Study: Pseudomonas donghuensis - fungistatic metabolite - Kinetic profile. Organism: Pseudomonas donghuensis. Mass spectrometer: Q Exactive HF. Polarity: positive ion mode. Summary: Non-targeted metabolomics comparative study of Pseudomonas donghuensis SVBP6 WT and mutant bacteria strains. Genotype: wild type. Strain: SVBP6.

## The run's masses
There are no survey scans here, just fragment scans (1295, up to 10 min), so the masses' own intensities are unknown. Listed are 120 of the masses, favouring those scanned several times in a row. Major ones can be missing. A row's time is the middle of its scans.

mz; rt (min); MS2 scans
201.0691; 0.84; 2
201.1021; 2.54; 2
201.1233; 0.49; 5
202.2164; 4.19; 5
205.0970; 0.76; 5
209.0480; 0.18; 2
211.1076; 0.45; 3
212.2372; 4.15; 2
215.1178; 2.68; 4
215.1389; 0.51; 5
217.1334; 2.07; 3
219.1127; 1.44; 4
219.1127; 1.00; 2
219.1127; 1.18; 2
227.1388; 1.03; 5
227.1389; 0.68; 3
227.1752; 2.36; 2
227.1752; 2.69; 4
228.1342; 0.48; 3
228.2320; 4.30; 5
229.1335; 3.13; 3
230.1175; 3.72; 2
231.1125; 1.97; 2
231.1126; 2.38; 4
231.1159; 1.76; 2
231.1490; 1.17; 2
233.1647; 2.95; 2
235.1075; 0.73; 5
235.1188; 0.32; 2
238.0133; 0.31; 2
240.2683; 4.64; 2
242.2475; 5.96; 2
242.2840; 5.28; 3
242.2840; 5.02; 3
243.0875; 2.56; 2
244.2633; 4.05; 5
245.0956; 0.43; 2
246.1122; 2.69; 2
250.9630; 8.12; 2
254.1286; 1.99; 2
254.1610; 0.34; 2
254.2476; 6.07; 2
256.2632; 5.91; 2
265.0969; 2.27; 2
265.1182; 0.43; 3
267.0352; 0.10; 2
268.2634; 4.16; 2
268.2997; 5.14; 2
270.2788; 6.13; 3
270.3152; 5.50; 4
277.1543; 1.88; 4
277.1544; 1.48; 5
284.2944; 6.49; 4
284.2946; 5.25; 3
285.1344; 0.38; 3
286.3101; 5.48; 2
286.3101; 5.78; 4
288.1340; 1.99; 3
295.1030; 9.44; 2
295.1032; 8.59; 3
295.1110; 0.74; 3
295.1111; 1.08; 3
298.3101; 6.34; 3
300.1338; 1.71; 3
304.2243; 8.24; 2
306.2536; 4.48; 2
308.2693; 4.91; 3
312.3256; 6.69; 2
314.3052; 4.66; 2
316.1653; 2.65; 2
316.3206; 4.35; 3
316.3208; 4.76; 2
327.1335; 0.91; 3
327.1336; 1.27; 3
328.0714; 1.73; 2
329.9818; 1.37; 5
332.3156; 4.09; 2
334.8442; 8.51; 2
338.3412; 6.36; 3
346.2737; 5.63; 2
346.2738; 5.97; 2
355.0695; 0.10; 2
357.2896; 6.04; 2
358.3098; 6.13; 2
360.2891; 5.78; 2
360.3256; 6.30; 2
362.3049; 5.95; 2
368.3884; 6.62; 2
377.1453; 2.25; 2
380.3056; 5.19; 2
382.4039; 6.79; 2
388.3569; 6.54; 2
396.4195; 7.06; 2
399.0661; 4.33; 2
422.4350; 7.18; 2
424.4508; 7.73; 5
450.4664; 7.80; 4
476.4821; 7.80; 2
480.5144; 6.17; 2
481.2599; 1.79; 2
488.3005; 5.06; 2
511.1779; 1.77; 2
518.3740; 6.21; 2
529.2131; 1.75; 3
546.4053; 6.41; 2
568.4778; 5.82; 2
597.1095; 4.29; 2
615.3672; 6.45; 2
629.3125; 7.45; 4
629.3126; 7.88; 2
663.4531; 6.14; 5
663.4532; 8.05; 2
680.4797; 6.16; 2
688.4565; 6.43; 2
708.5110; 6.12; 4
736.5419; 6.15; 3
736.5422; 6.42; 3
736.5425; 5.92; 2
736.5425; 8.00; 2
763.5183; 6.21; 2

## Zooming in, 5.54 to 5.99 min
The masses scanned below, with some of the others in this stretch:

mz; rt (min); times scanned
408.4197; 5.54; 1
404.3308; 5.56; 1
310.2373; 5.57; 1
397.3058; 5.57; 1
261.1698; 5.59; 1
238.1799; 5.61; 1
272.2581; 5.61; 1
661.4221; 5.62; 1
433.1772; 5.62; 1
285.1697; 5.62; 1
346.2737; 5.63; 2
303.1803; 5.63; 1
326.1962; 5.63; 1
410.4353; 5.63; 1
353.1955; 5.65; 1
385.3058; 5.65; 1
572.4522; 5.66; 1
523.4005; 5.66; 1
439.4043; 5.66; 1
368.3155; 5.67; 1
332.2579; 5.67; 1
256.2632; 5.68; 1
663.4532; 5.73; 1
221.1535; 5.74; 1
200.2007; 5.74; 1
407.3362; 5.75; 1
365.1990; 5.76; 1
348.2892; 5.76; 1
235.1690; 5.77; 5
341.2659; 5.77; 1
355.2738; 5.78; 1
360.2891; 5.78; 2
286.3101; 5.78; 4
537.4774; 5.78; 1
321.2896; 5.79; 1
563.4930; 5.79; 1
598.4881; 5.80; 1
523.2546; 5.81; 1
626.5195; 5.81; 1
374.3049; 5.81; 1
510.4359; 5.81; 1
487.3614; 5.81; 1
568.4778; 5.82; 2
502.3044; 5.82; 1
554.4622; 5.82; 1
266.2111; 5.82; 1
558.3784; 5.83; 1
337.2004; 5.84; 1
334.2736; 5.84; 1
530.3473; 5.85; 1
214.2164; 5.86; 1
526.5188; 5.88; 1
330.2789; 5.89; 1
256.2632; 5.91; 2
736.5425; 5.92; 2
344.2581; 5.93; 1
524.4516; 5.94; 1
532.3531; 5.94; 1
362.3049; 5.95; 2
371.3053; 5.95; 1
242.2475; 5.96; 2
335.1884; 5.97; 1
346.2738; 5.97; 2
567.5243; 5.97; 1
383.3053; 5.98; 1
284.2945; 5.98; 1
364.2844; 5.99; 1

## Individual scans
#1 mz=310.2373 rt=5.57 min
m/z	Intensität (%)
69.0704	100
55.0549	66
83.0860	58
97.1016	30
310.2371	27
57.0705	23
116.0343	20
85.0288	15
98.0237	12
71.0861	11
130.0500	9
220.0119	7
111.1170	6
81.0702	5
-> Ion formula C18H32NO3+; adduct and structure open.
Peaks:
- 55.0549 C4H7+
- 57.0705 C4H9+
- 69.0704 C5H9+
- 71.0861 C5H11+
- 81.0702 C6H9+
- 83.0860 C6H11+
- 85.0288 C4H5O2+
- 97.1016 C7H13+
- 98.0237 C4H4NO2+
- 111.1170 C8H15+
- 116.0343 C4H6NO3+
- 130.0500 C5H8NO3+
- 310.2371 C18H32NO3+ precursor

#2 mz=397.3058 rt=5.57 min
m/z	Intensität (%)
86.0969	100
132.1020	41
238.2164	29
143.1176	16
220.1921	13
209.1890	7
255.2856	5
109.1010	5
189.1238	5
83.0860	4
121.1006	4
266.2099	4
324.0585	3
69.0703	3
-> Likely formula C22H40N2O4 ([M+H]+, ion C22H41N2O4+). Class: Carboxylic acids and derivatives.
Peaks:
- 83.0860 C6H11+
- 86.0969 C5H12N+
- 109.1010 C8H13+
- 121.1006 C9H13+
- 132.1020 C6H14NO2+
- 143.1176 C7H15N2O+
- 189.1238 C8H17N2O3+
- 238.2164 C15H28NO+

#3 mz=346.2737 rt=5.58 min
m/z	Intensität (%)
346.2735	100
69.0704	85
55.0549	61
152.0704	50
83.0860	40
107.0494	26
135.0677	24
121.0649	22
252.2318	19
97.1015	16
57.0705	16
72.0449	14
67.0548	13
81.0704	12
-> Ion formula C22H36NO2+; adduct and structure open.
Peaks:
- 55.0549 C4H7+
- 57.0705 C4H9+
- 67.0548 C5H7+
- 69.0704 C5H9+
- 72.0449 C3H6NO+
- 81.0704 C6H9+
- 83.0860 C6H11+
- 97.1015 C7H13+
- 107.0494 C7H7O+
- 121.0649 C8H9O+
- 135.0677 C8H9NO+•
- 152.0704 C8H10NO2+
- 252.2318 C16H30NO+ loss of C6H6O
- 346.2735 C22H36NO2+ precursor

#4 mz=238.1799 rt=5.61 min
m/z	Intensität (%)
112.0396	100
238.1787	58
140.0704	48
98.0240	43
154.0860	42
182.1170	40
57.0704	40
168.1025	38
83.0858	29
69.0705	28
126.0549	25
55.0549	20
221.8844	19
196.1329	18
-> Precursor loses C3H6 to 196.1329, C4H8 to 182.1170. Candidate ion formulas, none certain: C14H24NO2+, score 0.69. The first would be C14H23NO2 as [M+H]+. Under C14H24NO2+: fragment formulas: 196.1329 C11H18NO2+, 182.1170 C10H16NO2+, 168.1025 C9H14NO2+, 154.0860 C8H12NO2+, 140.0704 C7H10NO2+, 126.0549 C6H8NO2+, 112.0396 C5H6NO2+, 98.0240 C4H4NO2+, 83.0858 C6H11+, 69.0705 C5H9+, 57.0704 C4H9+, 55.0549 C4H7+. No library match. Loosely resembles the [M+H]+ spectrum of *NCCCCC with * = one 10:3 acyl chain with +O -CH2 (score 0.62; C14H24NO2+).

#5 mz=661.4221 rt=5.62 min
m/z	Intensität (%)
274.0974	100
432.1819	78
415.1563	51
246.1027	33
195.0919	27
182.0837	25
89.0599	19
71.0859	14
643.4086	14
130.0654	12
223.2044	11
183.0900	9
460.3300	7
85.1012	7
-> Fragments with one fitting formula: 130.0654 C9H8N+, 89.0599 C4H9O2+, 85.1012 C6H13+, 71.0859 C5H11+. Commonly read as 89.0599 (polyethylene glycol unit), though other structures fit. No formula scored well. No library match.

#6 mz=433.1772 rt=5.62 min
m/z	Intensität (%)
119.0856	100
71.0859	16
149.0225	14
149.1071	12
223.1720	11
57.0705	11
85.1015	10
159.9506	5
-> Fragments with one fitting formula: 149.1071 C9H13N2+, 119.0856 C9H11+, 85.1015 C6H13+, 71.0859 C5H11+. No formula scored well. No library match.

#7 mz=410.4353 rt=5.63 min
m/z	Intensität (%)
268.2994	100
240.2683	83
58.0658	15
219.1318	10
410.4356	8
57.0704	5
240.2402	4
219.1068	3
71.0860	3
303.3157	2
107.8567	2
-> Best ion formula, uncertain: C27H56NO+.
Peaks:
- 57.0704 C4H9+
- 58.0658 C3H8N+
- 240.2683 C16H34N+
- 268.2994 C18H38N+
- 410.4356 C27H56NO+ precursor

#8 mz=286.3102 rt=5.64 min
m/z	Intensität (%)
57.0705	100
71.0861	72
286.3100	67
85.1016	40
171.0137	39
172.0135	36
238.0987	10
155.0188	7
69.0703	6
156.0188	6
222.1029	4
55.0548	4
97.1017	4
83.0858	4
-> Ion formula C18H40NO+; adduct and structure open.
Peaks:
- 57.0705 C4H9+
- 69.0703 C5H9+
- 71.0861 C5H11+
- 85.1016 C6H13+
- 286.3100 C18H40NO+ precursor

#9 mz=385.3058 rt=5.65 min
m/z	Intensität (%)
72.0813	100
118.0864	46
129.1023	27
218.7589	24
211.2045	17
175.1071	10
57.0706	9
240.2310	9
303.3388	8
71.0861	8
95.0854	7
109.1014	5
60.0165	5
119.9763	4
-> Likely formula C21H40N2O4 ([M+H]+, ion C21H41N2O4+).
Structure candidates for C21H40N2O4 [M+H]+, most likely first:
- CCCCCCCCCCCCCC(=O)NCC(=O)NC(C(=O)O)C(C)C (in silico), p=17%
- something else, p=83%
Peaks:
- 57.0706 C4H9+
- 71.0861 C5H11+
- 72.0813 C4H10N+
- 95.0854 C7H11+
- 109.1014 C8H13+
- 118.0864 C5H12NO2+
- 129.1023 C6H13N2O+
- 175.1071 C7H15N2O3+

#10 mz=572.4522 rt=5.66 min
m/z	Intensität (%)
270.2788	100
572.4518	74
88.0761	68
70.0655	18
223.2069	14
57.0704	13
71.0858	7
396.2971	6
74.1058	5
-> Candidate ion formulas, none certain: C32H62NO7+, score 0.77. Under C32H62NO7+: fragments: 270.2788 C17H36NO+, 88.0761 C4H10NO+, 71.0858 C5H11+, 70.0655 C4H8N+, 57.0704 C4H9+. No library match.

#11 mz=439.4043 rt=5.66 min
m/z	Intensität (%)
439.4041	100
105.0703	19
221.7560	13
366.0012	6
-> Best ion formula, uncertain: C30H51N2+.
Peaks:
- 105.0703 C8H9+
- 439.4041 C30H51N2+ precursor

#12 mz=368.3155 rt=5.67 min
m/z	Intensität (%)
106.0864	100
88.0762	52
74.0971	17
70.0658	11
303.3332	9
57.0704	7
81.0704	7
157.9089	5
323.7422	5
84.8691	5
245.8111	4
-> A weak lead: FA 18:2 amide of diethanolamine, C22H41NO3, [M+H]+.
Peaks:
- 57.0704 C4H9+
- 70.0658 C4H8N+
- 74.0971 C4H12N+
- 81.0704 C6H9+
- 88.0762 C4H10NO+
- 106.0864 C4H12NO2+

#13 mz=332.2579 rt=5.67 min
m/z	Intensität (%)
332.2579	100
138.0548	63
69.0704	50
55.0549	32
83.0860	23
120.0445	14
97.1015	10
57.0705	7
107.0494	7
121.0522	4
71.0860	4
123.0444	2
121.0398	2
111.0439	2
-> Ion formula C21H34NO2+; adduct and structure open.
Peaks:
- 55.0549 C4H7+
- 57.0705 C4H9+
- 69.0704 C5H9+
- 71.0860 C5H11+
- 83.0860 C6H11+
- 97.1015 C7H13+
- 107.0494 C7H7O+
- 120.0445 C7H6NO+
- 138.0548 C7H8NO2+
- 332.2579 C21H34NO2+ precursor

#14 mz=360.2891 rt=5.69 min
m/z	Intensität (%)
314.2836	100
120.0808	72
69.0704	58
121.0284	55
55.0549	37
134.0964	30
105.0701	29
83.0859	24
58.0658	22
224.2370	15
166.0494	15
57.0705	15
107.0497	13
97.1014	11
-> Likely formula C23H37NO2 ([M+H]+, ion C23H38NO2+).
Peaks:
- 55.0549 C4H7+
- 57.0705 C4H9+
- 58.0658 C3H8N+
- 69.0704 C5H9+
- 83.0859 C6H11+
- 97.1014 C7H13+
- 105.0701 C8H9+
- 107.0497 C7H7O+
- 120.0808 C8H10N+
- 121.0284 C7H5O2+
- 134.0964 C9H12N+
- 224.2370 C15H30N+
- 314.2836 C22H36N+ loss of CH2O2

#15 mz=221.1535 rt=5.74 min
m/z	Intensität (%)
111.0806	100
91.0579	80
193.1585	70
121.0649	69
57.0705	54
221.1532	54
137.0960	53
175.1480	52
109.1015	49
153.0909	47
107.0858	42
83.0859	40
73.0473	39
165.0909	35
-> Ion formula C14H21O2+; adduct and structure open.
Peaks:
- 57.0705 C4H9+
- 83.0859 C6H11+
- 107.0858 C8H11+
- 109.1015 C8H13+
- 111.0806 C7H11O+
- 121.0649 C8H9O+
- 137.0960 C9H13O+ loss of C5H8O
- 153.0909 C9H13O2+ loss of C5H8
- 165.0909 C10H13O2+ loss of C4H8
- 175.1480 C13H19+ loss of CH2O2
- 193.1585 C13H21O+ loss of CO
- 221.1532 C14H21O2+ precursor

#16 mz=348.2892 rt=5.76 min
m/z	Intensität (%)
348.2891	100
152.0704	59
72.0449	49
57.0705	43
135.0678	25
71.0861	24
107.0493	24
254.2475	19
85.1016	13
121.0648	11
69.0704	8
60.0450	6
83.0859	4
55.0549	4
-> Ion formula C22H38NO2+; adduct and structure open.
Peaks:
- 55.0549 C4H7+
- 57.0705 C4H9+
- 60.0450 C2H6NO+
- 69.0704 C5H9+
- 71.0861 C5H11+
- 72.0449 C3H6NO+
- 83.0859 C6H11+
- 85.1016 C6H13+
- 107.0493 C7H7O+
- 121.0648 C8H9O+
- 135.0678 C8H9NO+•
- 152.0704 C8H10NO2+
- 254.2475 C16H32NO+ loss of C6H6O
- 348.2891 C22H38NO2+ precursor

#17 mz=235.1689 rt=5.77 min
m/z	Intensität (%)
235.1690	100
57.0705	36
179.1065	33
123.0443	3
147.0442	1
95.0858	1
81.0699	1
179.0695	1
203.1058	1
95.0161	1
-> [M+H]+ of C15H22O2, probably 3,5-Ditert-butyl-4-hydroxybenzaldehyde, CC(C)(C)c1cc(C=O)cc(C(C)(C)C)c1O.
Structure candidates for C15H22O2 [M+H]+, most likely first:
- 3,5-Ditert-butyl-4-hydroxybenzaldehyde, CC(C)(C)c1cc(C=O)cc(C(C)(C)C)c1O, p=88%
- 3,5-Di-tert-butylsalicylaldehyde, CC(C)(C)c1cc(C=O)c(O)c(C(C)(C)C)c1, p=6%
- something else, p=6%
Peaks:
- 57.0705 C4H9+ from *C(C)(C)C
- 123.0443 C7H7O2+
- 179.1065 C11H15O2+ from *c1cc(C=O)cc(C(C)(C)C)c1O
- 235.1690 C15H23O2+ precursor

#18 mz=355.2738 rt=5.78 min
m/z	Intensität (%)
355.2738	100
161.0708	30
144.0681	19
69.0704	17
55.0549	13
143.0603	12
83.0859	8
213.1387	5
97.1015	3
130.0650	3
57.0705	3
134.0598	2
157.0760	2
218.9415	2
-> Best ion formula, uncertain: C23H35N2O+.
Peaks:
- 55.0549 C4H7+
- 57.0705 C4H9+
- 69.0704 C5H9+
- 83.0859 C6H11+
- 97.1015 C7H13+
- 130.0650 C9H8N+
- 134.0598 C8H8NO+
- 143.0603 C9H7N2+
- 144.0681 C9H8N2+•
- 157.0760 C10H9N2+
- 161.0708 C9H9N2O+
- 213.1387 C14H17N2+
- 355.2738 C23H35N2O+ precursor

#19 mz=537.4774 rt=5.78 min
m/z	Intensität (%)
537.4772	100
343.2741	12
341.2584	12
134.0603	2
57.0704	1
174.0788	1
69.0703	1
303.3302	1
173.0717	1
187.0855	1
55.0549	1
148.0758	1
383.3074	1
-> Best ion formula, uncertain: C36H61N2O+. Another ion of the same compound would help confirm this.
Peaks:
- 55.0549 C4H7+
- 57.0704 C4H9+
- 69.0703 C5H9+
- 134.0603 C8H8NO+
- 148.0758 C9H10NO+
- 173.0717 C10H9N2O+
- 341.2584 C22H33N2O+
- 343.2741 C22H35N2O+
- 537.4772 C36H61N2O+ precursor

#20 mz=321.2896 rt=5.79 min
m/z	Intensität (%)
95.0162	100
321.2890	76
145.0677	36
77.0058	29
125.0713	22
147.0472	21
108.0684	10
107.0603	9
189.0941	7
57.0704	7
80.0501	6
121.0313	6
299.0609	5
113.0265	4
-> Fragments with one fitting formula: 125.0713 C6H9N2O+, 107.0603 C6H7N2+, 57.0704 C4H9+. No formula scored well. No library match.

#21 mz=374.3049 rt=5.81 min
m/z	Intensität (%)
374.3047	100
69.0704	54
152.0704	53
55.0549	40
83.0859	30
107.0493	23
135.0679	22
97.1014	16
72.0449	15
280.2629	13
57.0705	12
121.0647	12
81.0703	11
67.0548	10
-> Best ion formula, uncertain: C24H40NO2+.
Peaks:
- 55.0549 C4H7+
- 57.0705 C4H9+
- 67.0548 C5H7+
- 69.0704 C5H9+
- 72.0449 C3H6NO+
- 81.0703 C6H9+
- 83.0859 C6H11+
- 97.1014 C7H13+
- 107.0493 C7H7O+
- 121.0647 C8H9O+
- 135.0679 C8H9NO+•
- 152.0704 C8H10NO2+
- 280.2629 C18H34NO+ loss of C6H6O
- 374.3047 C24H40NO2+ precursor

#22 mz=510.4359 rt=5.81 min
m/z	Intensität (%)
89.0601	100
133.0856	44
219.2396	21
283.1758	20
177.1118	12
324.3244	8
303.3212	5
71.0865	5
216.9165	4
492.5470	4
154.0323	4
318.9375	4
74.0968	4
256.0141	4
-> Likely formula C27H56O7 ([M+NH4]+, ion C27H60NO7+).
Structure candidates for C27H56O7 [M+NH4]+, most likely first:
- CCCCCCCCCCCCCCCOCCOCCOCCOCCOCCOCCO, p=36%
- CCCCCCCCCCCCCC(C)OCCOCCOCCOCCOCCOCCO (in silico), p=7%
- something else, p=57%
Peaks:
- 71.0865 C5H11+
- 283.1758 C12H27O7+

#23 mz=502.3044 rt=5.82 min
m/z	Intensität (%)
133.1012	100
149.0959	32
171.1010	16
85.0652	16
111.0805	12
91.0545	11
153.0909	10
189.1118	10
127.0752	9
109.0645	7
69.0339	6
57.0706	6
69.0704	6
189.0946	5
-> Fragments with one fitting formula: 149.0959 C10H13O+, 133.1012 C10H13+, 127.0752 C7H11O2+, 111.0805 C7H11O+, 109.0645 C7H9O+, 91.0545 C7H7+, 85.0652 C5H9O+, 69.0704 C5H9+, 69.0339 C4H5O+. No formula scored well. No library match.

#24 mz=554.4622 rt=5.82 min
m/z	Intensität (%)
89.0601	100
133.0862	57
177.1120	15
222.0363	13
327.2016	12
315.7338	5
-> Likely formula C29H60O8 ([M+NH4]+, ion C29H64NO8+).
Structure candidates for C29H60O8 [M+NH4]+, most likely first:
- CCCCCCCCCCCCCCCOCCOCCOCCOCCOCCOCCOCCO, p=24%
- CCCCCCCCCCCCCC(C)OCCOCCOCCOCCOCCOCCOCCO (in silico), p=6%
- something else, p=70%
Peaks:
- 327.2016 C14H31O8+

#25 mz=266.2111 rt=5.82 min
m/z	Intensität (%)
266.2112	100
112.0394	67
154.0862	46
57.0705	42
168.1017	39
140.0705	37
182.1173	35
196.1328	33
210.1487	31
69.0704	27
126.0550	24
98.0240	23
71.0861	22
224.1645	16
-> Ion formula C16H28NO2+; adduct and structure open.
Peaks:
- 57.0705 C4H9+
- 69.0704 C5H9+
- 71.0861 C5H11+
- 98.0240 C4H4NO2+
- 112.0394 C5H6NO2+
- 126.0550 C6H8NO2+
- 140.0705 C7H10NO2+
- 154.0862 C8H12NO2+
- 168.1017 C9H14NO2+ loss of C7H14
- 182.1173 C10H16NO2+ loss of C6H12
- 196.1328 C11H18NO2+ loss of C5H10
- 210.1487 C12H20NO2+ loss of C4H8
- 224.1645 C13H22NO2+ loss of C3H6
- 266.2112 C16H28NO2+ precursor

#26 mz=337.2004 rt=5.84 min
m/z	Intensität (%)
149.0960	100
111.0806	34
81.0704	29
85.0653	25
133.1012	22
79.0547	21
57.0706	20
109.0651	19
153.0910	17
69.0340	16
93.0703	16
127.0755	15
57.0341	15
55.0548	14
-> Likely formula C19H28O5 ([M+H]+, ion C19H29O5+).
Peaks:
- 55.0548 C4H7+
- 57.0341 C3H5O+
- 57.0706 C4H9+
- 69.0340 C4H5O+
- 79.0547 C6H7+
- 81.0704 C6H9+
- 85.0653 C5H9O+
- 93.0703 C7H9+
- 109.0651 C7H9O+
- 111.0806 C7H11O+
- 127.0755 C7H11O2+
- 133.1012 C10H13+
- 149.0960 C10H13O+
- 153.0910 C9H13O2+

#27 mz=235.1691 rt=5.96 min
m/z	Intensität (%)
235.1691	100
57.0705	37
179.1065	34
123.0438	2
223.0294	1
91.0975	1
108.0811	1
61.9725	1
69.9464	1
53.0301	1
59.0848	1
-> [M+H]+ of C15H22O2, probably 3,5-Ditert-butyl-4-hydroxybenzaldehyde, CC(C)(C)c1cc(C=O)cc(C(C)(C)C)c1O.
Structure candidates for C15H22O2 [M+H]+, most likely first:
- 3,5-Ditert-butyl-4-hydroxybenzaldehyde, CC(C)(C)c1cc(C=O)cc(C(C)(C)C)c1O, p=88%
- 3,5-Di-tert-butylsalicylaldehyde, CC(C)(C)c1cc(C=O)c(O)c(C(C)(C)C)c1, p=6%
- something else, p=6%
Peaks:
- 57.0705 C4H9+ from *C(C)(C)C
- 123.0438 C7H7O2+
- 179.1065 C11H15O2+ from *c1cc(C=O)cc(C(C)(C)C)c1O
- 235.1691 C15H23O2+ precursor

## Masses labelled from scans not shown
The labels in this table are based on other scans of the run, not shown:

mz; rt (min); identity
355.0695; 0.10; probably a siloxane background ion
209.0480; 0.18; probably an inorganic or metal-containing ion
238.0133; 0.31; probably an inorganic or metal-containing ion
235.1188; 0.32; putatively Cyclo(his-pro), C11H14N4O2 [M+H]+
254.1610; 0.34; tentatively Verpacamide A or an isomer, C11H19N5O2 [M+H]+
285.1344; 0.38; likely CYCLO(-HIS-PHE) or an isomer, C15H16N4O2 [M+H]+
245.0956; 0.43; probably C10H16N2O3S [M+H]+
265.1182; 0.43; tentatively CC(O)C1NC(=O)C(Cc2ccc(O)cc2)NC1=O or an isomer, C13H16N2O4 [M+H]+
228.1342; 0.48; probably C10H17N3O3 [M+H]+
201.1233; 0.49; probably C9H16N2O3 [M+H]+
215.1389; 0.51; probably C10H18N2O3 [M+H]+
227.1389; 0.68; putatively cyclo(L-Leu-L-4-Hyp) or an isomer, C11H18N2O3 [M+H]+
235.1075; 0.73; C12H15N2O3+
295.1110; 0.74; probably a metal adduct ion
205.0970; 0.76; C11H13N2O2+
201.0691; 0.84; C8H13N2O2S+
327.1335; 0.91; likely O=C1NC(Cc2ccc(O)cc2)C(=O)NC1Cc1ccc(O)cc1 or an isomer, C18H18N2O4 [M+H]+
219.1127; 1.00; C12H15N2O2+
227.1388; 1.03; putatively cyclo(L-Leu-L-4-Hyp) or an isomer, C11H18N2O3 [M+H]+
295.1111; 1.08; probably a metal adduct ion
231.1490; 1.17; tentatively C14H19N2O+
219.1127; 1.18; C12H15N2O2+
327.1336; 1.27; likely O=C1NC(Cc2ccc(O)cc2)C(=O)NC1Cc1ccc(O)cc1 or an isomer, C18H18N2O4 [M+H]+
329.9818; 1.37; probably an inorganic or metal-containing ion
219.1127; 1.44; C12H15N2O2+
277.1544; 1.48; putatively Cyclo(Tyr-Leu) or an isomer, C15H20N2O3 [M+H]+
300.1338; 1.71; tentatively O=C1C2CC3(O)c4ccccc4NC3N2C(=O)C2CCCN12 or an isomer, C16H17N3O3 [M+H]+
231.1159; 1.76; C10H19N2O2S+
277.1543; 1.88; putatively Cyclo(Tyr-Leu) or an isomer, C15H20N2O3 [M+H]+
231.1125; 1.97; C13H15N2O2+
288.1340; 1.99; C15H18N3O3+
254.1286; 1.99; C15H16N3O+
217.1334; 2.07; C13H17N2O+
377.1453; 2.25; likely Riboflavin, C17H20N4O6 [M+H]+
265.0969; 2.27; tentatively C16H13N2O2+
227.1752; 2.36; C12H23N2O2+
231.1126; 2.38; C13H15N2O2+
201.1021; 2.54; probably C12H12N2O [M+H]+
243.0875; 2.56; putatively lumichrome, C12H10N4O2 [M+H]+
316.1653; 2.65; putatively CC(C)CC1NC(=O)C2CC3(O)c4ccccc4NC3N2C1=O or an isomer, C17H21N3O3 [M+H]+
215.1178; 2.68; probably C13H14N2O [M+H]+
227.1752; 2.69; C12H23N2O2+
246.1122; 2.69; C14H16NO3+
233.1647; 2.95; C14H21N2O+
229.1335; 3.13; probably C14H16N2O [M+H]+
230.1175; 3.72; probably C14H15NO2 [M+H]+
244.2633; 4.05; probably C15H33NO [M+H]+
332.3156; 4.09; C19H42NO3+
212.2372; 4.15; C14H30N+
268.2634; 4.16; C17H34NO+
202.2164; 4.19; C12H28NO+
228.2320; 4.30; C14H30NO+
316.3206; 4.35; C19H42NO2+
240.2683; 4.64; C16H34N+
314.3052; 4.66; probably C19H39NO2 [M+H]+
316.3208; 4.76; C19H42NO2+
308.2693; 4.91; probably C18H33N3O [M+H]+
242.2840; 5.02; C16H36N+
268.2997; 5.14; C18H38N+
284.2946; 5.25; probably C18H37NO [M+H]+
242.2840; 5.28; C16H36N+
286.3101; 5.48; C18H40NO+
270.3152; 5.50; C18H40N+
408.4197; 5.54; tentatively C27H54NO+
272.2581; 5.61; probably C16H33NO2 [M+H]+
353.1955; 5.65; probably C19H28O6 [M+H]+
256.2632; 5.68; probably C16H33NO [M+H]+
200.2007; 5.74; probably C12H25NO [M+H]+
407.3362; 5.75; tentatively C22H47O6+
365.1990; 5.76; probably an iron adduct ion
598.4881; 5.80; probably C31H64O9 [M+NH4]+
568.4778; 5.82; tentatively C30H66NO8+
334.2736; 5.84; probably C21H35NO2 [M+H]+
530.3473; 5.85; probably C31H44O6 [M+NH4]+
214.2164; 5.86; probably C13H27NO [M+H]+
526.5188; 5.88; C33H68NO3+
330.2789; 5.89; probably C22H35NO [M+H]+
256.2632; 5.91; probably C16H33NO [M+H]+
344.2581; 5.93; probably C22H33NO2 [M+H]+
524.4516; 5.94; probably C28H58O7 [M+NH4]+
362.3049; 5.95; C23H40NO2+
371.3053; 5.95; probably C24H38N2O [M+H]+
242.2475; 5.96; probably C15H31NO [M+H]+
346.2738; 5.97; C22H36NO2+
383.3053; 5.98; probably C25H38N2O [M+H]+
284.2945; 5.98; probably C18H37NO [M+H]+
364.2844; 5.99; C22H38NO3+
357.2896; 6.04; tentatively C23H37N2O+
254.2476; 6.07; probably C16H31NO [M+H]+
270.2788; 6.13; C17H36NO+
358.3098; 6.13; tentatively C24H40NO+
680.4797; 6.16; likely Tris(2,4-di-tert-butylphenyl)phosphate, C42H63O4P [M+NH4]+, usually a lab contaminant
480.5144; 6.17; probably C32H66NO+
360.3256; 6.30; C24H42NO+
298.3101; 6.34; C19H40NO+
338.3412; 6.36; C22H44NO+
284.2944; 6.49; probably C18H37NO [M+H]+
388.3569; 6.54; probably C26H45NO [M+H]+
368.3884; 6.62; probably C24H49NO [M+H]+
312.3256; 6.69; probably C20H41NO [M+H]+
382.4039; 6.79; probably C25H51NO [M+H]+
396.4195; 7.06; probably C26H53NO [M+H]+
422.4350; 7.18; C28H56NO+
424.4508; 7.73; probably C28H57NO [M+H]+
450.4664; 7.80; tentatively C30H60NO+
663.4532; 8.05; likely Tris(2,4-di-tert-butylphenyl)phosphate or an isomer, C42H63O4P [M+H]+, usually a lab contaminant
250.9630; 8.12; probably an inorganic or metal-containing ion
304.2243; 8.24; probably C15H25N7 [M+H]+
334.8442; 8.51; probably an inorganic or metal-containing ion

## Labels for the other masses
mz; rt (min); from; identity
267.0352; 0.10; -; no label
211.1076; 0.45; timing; probably [M+H-NH3]+ of the molecule that gives 228.1342 (C10H17N3O3)
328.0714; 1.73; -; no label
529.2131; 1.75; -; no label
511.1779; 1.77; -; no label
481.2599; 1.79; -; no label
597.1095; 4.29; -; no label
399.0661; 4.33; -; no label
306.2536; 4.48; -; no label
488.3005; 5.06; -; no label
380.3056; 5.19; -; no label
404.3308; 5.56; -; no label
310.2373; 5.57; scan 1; C18H32NO3+
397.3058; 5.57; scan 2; probably C22H40N2O4 [M+H]+
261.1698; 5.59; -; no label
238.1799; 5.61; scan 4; no label
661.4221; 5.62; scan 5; no label
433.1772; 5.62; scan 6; no label
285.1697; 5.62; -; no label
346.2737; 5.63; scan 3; C22H36NO2+
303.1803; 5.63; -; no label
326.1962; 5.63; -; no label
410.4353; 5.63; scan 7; tentatively C27H56NO+
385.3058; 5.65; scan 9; probably C21H40N2O4 [M+H]+
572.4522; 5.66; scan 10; no label
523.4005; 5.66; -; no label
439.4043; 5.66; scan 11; tentatively C30H51N2+
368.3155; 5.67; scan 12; tentatively FA 18:2 amide of diethanolamine, C22H41NO3 [M+H]+, usually a lab contaminant
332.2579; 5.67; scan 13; C21H34NO2+
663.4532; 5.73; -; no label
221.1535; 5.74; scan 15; C14H21O2+
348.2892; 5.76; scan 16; C22H38NO2+
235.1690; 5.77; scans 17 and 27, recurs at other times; likely 3,5-Ditert-butyl-4-hydroxybenzaldehyde, C15H22O2 [M+H]+, usually a lab contaminant (perhaps background, or a peak's tail)
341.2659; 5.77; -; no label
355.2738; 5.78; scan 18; tentatively C23H35N2O+
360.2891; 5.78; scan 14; probably C23H37NO2 [M+H]+
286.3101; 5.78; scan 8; C18H40NO+
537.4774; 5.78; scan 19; tentatively C36H61N2O+
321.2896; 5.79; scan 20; no label
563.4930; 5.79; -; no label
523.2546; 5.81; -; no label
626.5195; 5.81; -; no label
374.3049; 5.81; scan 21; tentatively C24H40NO2+
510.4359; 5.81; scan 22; probably C27H56O7 [M+NH4]+
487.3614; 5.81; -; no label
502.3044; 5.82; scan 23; no label
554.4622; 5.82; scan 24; probably C29H60O8 [M+NH4]+
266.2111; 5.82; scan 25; C16H28NO2+
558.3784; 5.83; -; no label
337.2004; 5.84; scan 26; probably C19H28O5 [M+H]+
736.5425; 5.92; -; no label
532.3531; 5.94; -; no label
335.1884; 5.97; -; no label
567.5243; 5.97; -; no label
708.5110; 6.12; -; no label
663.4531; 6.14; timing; probably [M+H]+ of the molecule that gives 680.4797 (likely Tris(2,4-di-tert-butylphenyl)phosphate), usually a lab contaminant
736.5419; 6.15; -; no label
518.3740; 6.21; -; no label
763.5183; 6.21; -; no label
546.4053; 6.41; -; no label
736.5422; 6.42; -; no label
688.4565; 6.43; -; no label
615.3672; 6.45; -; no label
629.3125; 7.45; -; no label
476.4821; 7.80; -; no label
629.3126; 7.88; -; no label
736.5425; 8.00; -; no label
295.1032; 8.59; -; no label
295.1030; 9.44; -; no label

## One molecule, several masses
- At 0.48 min, 2 masses probably come from one molecule, C10H17N3O3: 228.1342 [M+H]+ and 211.1076 [M+H-NH3]+.
- At 6.16 min, 2 masses probably come from one molecule, likely Tris(2,4-di-tert-butylphenyl)phosphate (C42H63O4P), usually a lab contaminant: 680.4797 [M+NH4]+ and 663.4531 [M+H]+.